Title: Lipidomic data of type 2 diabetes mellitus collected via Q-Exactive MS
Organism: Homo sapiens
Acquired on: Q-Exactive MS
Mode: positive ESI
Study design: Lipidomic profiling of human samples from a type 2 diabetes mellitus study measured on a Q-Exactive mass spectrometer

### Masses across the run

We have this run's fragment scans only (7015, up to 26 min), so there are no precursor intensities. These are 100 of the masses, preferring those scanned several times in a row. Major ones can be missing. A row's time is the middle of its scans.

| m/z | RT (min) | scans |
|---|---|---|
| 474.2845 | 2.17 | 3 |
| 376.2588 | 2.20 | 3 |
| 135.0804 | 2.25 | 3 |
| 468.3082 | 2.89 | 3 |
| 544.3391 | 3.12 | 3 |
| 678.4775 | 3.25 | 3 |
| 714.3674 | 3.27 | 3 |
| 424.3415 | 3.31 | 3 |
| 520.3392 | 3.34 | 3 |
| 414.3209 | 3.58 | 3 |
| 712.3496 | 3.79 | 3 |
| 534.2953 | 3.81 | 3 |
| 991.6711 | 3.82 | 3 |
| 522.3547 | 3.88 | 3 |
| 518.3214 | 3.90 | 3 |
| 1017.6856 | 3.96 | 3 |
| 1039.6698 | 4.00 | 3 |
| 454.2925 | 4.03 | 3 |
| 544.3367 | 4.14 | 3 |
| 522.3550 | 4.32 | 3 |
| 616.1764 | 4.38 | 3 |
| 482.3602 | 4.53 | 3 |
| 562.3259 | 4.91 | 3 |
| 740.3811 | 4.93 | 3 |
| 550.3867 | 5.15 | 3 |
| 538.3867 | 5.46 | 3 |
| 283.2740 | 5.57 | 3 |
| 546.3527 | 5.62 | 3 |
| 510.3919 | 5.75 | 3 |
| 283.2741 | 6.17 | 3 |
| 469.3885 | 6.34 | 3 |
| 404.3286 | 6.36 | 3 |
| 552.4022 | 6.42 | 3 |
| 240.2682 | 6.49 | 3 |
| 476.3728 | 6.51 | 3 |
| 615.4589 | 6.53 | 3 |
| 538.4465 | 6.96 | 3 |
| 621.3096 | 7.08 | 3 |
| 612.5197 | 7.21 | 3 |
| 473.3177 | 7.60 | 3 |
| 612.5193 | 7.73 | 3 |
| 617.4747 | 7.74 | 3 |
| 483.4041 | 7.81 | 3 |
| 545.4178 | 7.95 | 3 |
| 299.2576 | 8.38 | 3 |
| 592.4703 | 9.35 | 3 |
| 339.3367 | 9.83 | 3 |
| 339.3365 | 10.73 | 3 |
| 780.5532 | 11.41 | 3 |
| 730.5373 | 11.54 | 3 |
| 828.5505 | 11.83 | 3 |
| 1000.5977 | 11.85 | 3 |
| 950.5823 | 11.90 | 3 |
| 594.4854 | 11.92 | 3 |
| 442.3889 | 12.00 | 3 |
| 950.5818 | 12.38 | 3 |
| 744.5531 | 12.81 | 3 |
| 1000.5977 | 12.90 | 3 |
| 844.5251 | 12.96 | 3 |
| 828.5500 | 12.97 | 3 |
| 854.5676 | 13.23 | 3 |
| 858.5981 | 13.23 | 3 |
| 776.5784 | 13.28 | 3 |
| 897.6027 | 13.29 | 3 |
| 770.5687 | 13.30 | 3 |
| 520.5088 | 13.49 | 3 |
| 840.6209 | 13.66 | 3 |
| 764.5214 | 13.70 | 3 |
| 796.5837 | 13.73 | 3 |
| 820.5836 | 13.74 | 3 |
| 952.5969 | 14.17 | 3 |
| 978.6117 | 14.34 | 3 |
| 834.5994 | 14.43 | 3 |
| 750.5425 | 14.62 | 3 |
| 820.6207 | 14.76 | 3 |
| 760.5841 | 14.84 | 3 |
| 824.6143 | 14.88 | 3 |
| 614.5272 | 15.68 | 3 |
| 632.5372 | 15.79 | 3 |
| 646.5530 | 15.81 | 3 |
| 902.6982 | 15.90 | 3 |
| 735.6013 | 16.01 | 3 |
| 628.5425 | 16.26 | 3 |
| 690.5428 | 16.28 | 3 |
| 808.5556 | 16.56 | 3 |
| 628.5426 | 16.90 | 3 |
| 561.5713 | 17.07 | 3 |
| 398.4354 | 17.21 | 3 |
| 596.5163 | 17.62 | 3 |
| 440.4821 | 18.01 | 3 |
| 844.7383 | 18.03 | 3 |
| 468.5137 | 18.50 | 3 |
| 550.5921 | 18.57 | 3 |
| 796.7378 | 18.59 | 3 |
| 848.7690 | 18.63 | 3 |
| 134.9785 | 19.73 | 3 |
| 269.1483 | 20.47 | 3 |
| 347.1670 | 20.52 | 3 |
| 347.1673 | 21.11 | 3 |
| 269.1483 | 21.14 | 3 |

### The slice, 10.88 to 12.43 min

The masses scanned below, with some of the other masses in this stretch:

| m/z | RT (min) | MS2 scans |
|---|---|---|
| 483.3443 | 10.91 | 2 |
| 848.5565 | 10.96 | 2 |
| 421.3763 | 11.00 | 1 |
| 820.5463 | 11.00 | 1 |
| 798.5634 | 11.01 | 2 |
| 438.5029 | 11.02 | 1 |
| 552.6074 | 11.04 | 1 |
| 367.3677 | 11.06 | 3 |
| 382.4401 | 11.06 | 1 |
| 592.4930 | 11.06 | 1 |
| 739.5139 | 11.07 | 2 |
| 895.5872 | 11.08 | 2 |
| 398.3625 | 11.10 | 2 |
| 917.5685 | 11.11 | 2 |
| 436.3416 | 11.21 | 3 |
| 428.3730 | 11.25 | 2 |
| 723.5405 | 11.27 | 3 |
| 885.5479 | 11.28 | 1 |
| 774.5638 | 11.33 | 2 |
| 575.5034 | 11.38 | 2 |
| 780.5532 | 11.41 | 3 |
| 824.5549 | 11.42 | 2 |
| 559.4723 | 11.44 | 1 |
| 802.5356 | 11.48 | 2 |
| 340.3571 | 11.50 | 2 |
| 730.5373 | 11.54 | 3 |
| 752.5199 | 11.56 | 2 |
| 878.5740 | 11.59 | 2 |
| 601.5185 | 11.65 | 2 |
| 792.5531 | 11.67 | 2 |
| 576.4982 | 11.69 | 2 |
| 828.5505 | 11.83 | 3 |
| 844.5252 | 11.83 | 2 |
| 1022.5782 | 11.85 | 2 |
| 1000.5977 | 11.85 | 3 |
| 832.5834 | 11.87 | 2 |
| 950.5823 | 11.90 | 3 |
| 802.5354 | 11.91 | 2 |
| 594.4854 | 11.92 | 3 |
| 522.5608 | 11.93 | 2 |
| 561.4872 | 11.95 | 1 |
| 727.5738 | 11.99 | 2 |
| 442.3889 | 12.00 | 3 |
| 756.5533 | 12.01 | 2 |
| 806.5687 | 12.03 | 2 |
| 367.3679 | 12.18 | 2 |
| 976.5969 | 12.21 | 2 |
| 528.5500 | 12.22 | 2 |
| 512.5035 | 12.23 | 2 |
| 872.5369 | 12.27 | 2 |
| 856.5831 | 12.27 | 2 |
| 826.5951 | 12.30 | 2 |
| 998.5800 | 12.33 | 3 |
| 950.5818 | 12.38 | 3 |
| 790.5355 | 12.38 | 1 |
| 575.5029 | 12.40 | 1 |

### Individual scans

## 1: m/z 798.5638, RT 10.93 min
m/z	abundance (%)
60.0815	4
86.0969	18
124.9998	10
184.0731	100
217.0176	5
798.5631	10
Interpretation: Lipid PC 36:4;O (C44H80NO9P, [M+H]+); chains and positions are not fixed.
Fragment ions: 798.5631 precursor | 184.0731 C5H15NO4P+ | 124.9998 C2H6O4P+ | 86.0969 C5H12N+

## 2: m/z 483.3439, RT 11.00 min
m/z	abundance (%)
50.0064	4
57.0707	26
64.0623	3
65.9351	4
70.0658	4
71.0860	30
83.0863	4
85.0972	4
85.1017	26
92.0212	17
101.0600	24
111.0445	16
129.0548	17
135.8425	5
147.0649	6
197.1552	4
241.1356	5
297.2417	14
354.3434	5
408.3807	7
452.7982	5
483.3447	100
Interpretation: Small ions: 129.0548 C6H9O3+, 111.0445 C6H7O2+, 101.0600 C5H9O2+, 85.1017 C6H13+, 71.0860 C5H11+, 70.0658 C4H8N+.

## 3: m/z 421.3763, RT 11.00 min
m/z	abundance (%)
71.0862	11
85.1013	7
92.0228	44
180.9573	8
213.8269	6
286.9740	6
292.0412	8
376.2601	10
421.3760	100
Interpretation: Small ions: 85.1013 C6H13+, 71.0862 C5H11+.

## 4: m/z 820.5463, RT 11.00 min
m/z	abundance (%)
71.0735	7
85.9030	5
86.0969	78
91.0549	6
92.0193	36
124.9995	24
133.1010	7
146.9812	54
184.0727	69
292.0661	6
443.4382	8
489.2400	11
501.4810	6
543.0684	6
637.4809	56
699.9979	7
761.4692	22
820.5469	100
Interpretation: Elutes with scan 1, and the two masses fit one molecule, C44H80NO9P, as [M+H]+ there and [M+Na]+ here. The ion is then C44H80NNaO9P+.
Fragment ions: 820.5469 precursor | 489.2400 C25H39NaO6P+ | 146.9812 C2H5NaO4P+ | 133.1010 C10H13+ | 91.0549 C7H7+ | 86.0969 C5H12N+

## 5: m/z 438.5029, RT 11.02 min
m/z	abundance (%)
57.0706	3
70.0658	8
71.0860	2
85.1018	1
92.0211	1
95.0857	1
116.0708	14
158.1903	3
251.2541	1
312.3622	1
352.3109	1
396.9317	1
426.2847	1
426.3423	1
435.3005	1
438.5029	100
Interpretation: Best ion formula, uncertain: C30H64N+.

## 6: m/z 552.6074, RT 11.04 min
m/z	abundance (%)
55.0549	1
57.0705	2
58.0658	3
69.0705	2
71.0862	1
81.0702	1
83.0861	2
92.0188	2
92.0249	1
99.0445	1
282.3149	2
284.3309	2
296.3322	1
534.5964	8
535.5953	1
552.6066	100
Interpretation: C37H78NO+; most likely C37H77NO as [M+H]+. No structure assigned.

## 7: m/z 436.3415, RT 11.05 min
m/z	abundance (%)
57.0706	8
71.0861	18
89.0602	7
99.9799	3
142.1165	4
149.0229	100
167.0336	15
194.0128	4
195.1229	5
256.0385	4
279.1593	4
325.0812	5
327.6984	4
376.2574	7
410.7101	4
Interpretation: C26H46NO4+; most likely C26H42O4 as [M+NH4]+. No structure assigned. Likely class: Benzene and substituted derivatives.
Fragment ions: 279.1593 C16H23O4+ | 167.0336 C8H7O4+ | 149.0229 C8H5O3+ | 71.0861 C5H11+ | 57.0706 C4H9+
Structure candidates for C26H42O4 [M+NH4]+, most likely first: 11% Dinonyl phthalate, CCCCCCCCCOC(=O)c1ccccc1C(=O)OCCCCCCCCC | 5% Octyl decyl phthalate, CCCCCCCCCCOC(=O)c1ccccc1C(=O)OCCCCCCCC | 4% 1-O-heptyl 2-O-undecyl benzene-1,2-dicarboxylate, CCCCCCCCCCCOC(=O)c1ccccc1C(=O)OCCCCCCC | 3% bis(2-ethylheptyl) benzene-1,2-dicarboxylate, CCCCCC(CC)COC(=O)c1ccccc1C(=O)OCC(CC)CCCCC | 77% not listed

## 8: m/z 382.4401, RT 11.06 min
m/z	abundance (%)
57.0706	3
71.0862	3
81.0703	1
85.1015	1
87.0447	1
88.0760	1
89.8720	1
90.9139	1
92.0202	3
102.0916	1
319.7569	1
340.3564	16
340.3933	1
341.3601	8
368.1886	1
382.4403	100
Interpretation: Best ion formula, uncertain: C26H56N+. This scan alone may not settle the call.

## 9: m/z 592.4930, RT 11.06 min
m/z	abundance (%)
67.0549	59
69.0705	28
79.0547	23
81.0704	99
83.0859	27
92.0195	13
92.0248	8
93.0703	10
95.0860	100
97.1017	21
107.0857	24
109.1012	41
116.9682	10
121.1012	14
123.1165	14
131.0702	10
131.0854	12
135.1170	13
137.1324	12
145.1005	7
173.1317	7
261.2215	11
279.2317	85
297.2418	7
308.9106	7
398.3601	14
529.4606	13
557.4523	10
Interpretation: C36H66NO5+; most likely C36H62O5 as [M+NH4]+. No structure assigned.
Fragment ions: 279.2317 C18H31O2+ | 261.2215 C18H29O+ | 137.1324 C10H17+ | 135.1170 C10H15+ | 131.0854 C10H11+ | 131.0702 C6H11O3+ | 123.1165 C9H15+ | 121.1012 C9H13+ | 109.1012 C8H13+ | 107.0857 C8H11+ | 97.1017 C7H13+ | 95.0860 C7H11+ | 93.0703 C7H9+ | 83.0859 C6H11+ | 81.0704 C6H9+ | 79.0547 C6H7+ | 69.0705 C5H9+ | 67.0549 C5H7+

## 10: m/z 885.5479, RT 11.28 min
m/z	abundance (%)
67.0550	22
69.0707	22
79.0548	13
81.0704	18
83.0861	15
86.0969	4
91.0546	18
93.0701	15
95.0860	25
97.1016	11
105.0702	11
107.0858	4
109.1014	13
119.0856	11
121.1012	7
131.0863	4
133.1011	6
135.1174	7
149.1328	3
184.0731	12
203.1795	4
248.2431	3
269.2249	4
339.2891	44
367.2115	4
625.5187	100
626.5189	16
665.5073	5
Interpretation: C47H82O13P+; most likely C47H81O13P as [M+H]+. No structure assigned. Likely class: Glycerophospholipids.
Fragment ions: 367.2115 C20H31O6+ | 339.2891 C21H39O3+ | 203.1795 C15H23+ | 135.1174 C10H15+ | 133.1011 C10H13+ | 121.1012 C9H13+ | 119.0856 C9H11+ | 109.1014 C8H13+ | 105.0702 C8H9+ | 97.1016 C7H13+ | 95.0860 C7H11+ | 93.0701 C7H9+ | 91.0546 C7H7+ | 83.0861 C6H11+ | 81.0704 C6H9+ | 79.0548 C6H7+ | 69.0707 C5H9+ | 67.0550 C5H7+

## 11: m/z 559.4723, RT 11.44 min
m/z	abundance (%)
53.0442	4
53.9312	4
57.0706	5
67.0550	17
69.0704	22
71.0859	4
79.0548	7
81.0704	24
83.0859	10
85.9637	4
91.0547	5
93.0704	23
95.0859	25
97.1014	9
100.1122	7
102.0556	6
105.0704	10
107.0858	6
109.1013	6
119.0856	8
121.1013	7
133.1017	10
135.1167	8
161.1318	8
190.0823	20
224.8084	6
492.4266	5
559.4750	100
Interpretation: Small ions: 135.1167 C10H15+, 133.1017 C10H13+, 121.1013 C9H13+, 119.0856 C9H11+, 109.1013 C8H13+, 107.0858 C8H11+, 105.0704 C8H9+, 102.0556 C4H8NO2+, 100.1122 C6H14N+, 97.1014 C7H13+, 95.0859 C7H11+, 93.0704 C7H9+, 91.0547 C7H7+, 83.0859 C6H11+, 81.0704 C6H9+, 79.0548 C6H7+, 71.0859 C5H11+, 69.0704 C5H9+.

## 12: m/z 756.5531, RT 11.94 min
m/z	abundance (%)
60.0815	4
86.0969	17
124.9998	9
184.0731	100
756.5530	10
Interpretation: [M+H]+ of PC 34:3, C42H78NO8P (rule-based lipid annotation).
Fragment ions: 756.5530 precursor | 184.0731 C5H15NO4P+ | 124.9998 C2H6O4P+ | 86.0969 C5H12N+

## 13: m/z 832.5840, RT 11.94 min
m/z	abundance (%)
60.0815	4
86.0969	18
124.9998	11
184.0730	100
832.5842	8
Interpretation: Fragments are those of a phosphatidylcholine. Mass fits PC 40:7, C48H82NO8P, as [M+H]+.
Fragment ions: 832.5842 precursor | 184.0730 C5H15NO4P+ | 124.9998 C2H6O4P+ | 86.0969 C5H12N+

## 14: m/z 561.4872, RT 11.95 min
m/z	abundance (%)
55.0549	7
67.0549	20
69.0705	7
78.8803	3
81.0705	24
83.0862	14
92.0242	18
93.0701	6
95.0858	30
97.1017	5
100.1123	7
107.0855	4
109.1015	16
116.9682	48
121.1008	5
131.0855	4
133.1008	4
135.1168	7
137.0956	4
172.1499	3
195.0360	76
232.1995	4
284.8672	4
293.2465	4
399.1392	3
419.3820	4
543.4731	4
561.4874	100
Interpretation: Best ion formula, uncertain: C36H65O4+. Another ion of the same compound would help confirm this.

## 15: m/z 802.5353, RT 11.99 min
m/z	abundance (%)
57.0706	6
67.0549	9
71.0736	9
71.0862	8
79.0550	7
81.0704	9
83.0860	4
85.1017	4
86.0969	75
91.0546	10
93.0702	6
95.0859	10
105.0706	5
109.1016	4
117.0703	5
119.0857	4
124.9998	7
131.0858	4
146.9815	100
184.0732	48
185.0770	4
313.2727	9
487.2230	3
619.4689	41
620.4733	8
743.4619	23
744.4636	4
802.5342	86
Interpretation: Ion formula C44H78NNaO8P+; adduct and structure open. Likely class: Glycerophospholipids.
Fragment ions: 802.5342 precursor | 743.4619 C41H69NaO8P+ | 619.4689 C32H69NaO7P+ | 146.9815 C2H5NaO4P+ | 131.0858 C10H11+ | 117.0703 C9H9+ | 109.1016 C8H13+ | 105.0706 C8H9+ | 95.0859 C7H11+ | 93.0702 C7H9+ | 91.0546 C7H7+ | 86.0969 C5H12N+ | 85.1017 C6H13+ | 83.0860 C6H11+ | 81.0704 C6H9+ | 79.0550 C6H7+ | 71.0862 C5H11+ | 67.0549 C5H7+ | 57.0706 C4H9+

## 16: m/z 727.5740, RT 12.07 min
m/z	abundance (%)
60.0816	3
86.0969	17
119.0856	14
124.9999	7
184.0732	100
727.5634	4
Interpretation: [M+H]+ of SM 36:3;O2, C41H79N2O6P (rule-based lipid annotation).
Fragment ions: 184.0732 C5H15NO4P+ | 124.9999 C2H6O4P+ | 119.0856 C9H11+ | 86.0969 C5H12N+

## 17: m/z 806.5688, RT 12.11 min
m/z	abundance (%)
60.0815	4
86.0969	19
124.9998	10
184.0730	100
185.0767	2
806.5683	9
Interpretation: [M+H]+ of PC 38:6, C46H80NO8P (rule-based lipid annotation).
Fragment ions: 806.5683 precursor | 184.0730 C5H15NO4P+ | 124.9998 C2H6O4P+ | 86.0969 C5H12N+

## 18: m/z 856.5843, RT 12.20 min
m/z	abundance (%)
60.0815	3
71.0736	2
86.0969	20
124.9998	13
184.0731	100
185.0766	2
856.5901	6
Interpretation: Level 3: PC 42:9 | C50H82NO8P | [M+H]+.
Fragment ions: 856.5901 precursor | 184.0731 C5H15NO4P+ | 124.9998 C2H6O4P+ | 86.0969 C5H12N+

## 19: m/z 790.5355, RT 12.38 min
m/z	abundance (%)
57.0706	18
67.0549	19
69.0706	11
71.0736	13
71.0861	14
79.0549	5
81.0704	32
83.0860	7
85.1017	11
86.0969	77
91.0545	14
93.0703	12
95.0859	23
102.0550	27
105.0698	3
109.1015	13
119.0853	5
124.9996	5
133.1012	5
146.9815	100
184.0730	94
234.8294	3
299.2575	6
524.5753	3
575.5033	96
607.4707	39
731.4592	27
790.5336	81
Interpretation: Ion formula C43H78NNaO8P+; adduct and structure open. Likely class: Glycerophospholipids.
Fragment ions: 790.5336 precursor | 146.9815 C2H5NaO4P+ | 133.1012 C10H13+ | 119.0853 C9H11+ | 109.1015 C8H13+ | 102.0550 C4H8NO2+ | 95.0859 C7H11+ | 93.0703 C7H9+ | 91.0545 C7H7+ | 86.0969 C5H12N+ | 85.1017 C6H13+ | 83.0860 C6H11+ | 81.0704 C6H9+ | 79.0549 C6H7+ | 71.0861 C5H11+ | 69.0706 C5H9+ | 67.0549 C5H7+ | 57.0706 C4H9+

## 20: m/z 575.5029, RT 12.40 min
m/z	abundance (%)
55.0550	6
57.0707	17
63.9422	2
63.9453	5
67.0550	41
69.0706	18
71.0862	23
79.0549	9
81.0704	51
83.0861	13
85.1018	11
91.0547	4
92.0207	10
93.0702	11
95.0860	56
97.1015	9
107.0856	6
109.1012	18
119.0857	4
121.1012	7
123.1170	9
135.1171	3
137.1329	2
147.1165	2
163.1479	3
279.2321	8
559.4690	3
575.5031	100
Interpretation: C37H67O4+; most likely C37H68O5 as [M+H-H2O]+. No structure assigned. Likely class: Glycerolipids.
Fragment ions: 575.5031 precursor | 279.2321 C18H31O2+ | 163.1479 C12H19+ | 147.1165 C11H15+ | 137.1329 C10H17+ | 135.1171 C10H15+ | 123.1170 C9H15+ | 121.1012 C9H13+ | 119.0857 C9H11+ | 109.1012 C8H13+ | 107.0856 C8H11+ | 97.1015 C7H13+ | 95.0860 C7H11+ | 93.0702 C7H9+ | 91.0547 C7H7+ | 85.1018 C6H13+ | 83.0861 C6H11+ | 81.0704 C6H9+ | 79.0549 C6H7+ | 71.0862 C5H11+ | 69.0706 C5H9+ | 67.0550 C5H7+ | 57.0707 C4H9+ | 55.0550 C4H7+

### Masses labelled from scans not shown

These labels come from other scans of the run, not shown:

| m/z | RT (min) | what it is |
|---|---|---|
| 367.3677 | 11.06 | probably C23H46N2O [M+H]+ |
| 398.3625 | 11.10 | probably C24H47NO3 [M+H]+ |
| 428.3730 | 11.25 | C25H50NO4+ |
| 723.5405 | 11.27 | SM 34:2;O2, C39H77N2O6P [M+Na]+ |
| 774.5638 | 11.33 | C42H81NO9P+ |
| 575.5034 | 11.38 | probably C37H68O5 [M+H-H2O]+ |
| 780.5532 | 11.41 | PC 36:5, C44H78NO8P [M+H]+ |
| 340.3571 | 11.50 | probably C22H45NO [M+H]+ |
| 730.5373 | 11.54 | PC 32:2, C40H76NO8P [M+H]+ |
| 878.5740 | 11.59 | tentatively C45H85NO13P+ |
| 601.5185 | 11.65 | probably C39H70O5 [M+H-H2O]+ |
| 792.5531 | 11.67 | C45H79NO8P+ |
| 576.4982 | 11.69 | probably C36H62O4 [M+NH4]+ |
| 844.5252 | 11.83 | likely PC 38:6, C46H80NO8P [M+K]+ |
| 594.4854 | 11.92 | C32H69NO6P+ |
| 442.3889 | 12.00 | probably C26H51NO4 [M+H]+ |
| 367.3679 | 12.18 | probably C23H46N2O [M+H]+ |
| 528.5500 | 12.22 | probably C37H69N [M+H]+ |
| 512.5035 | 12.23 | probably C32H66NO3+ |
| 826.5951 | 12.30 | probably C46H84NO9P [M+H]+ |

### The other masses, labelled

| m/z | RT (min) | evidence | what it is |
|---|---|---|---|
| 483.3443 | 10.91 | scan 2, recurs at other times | unknown (perhaps background, or a peak's tail) |
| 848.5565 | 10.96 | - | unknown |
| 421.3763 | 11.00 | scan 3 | unknown |
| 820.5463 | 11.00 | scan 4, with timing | probably [M+Na]+ of the molecule that gives 798.5634 (PC 36:4;O) |
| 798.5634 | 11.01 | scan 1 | PC 36:4;O, C44H80NO9P [M+H]+ |
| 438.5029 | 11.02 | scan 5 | tentatively C30H64N+ |
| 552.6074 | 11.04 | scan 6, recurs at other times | probably C37H77NO [M+H]+ (perhaps background, or a peak's tail) |
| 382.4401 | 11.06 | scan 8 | tentatively C26H56N+ |
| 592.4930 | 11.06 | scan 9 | probably C36H62O5 [M+NH4]+ |
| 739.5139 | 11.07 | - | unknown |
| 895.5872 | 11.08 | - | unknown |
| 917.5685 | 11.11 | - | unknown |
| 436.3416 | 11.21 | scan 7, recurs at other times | probably C26H42O4 [M+NH4]+ (perhaps background, or a peak's tail) |
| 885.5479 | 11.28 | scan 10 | probably C47H81O13P [M+H]+ |
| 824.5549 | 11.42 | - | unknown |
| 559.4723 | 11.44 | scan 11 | unknown |
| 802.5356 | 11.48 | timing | probably [M+Na]+ of the molecule that gives 780.5532 (PC 36:5) |
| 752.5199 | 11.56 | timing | probably [M+Na]+ of the molecule that gives 730.5373 (PC 32:2) |
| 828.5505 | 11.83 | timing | probably [M+Na]+ of the molecule that gives 844.5252 (likely PC 38:6) |
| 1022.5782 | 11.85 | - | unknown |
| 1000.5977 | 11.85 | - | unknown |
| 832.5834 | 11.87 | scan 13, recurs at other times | PC 40:7, C48H82NO8P [M+H]+ (perhaps background, or a peak's tail) |
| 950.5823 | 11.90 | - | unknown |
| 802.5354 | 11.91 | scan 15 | C44H78NNaO8P+ |
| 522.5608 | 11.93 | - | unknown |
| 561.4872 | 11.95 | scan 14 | tentatively C36H65O4+ |
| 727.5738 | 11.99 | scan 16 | SM 36:3;O2, C41H79N2O6P [M+H]+ |
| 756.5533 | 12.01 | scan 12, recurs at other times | PC 34:3, C42H78NO8P [M+H]+ (perhaps background, or a peak's tail) |
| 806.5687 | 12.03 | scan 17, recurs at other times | PC 38:6, C46H80NO8P [M+H]+ (perhaps background, or a peak's tail) |
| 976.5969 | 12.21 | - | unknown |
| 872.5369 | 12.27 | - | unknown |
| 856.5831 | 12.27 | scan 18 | PC 42:9, C50H82NO8P [M+H]+ |
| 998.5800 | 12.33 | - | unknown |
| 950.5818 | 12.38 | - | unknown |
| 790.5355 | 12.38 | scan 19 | C43H78NNaO8P+ |
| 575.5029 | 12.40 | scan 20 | probably C37H68O5 [M+H-H2O]+ |

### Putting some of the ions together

- At 11.01 min, 2 masses probably come from one molecule, PC 36:4;O (C44H80NO9P): 798.5634 [M+H]+ and 820.5463 [M+Na]+.
- At 11.41 min, 2 masses probably come from one molecule, PC 36:5 (C44H78NO8P): 780.5532 [M+H]+ and 802.5356 [M+Na]+.
- At 11.54 min, 2 masses probably come from one molecule, PC 32:2 (C40H76NO8P): 730.5373 [M+H]+ and 752.5199 [M+Na]+.
- At 11.83 min, 2 masses probably come from one molecule, likely PC 38:6 (C46H80NO8P): 844.5252 [M+K]+ and 828.5505 [M+Na]+.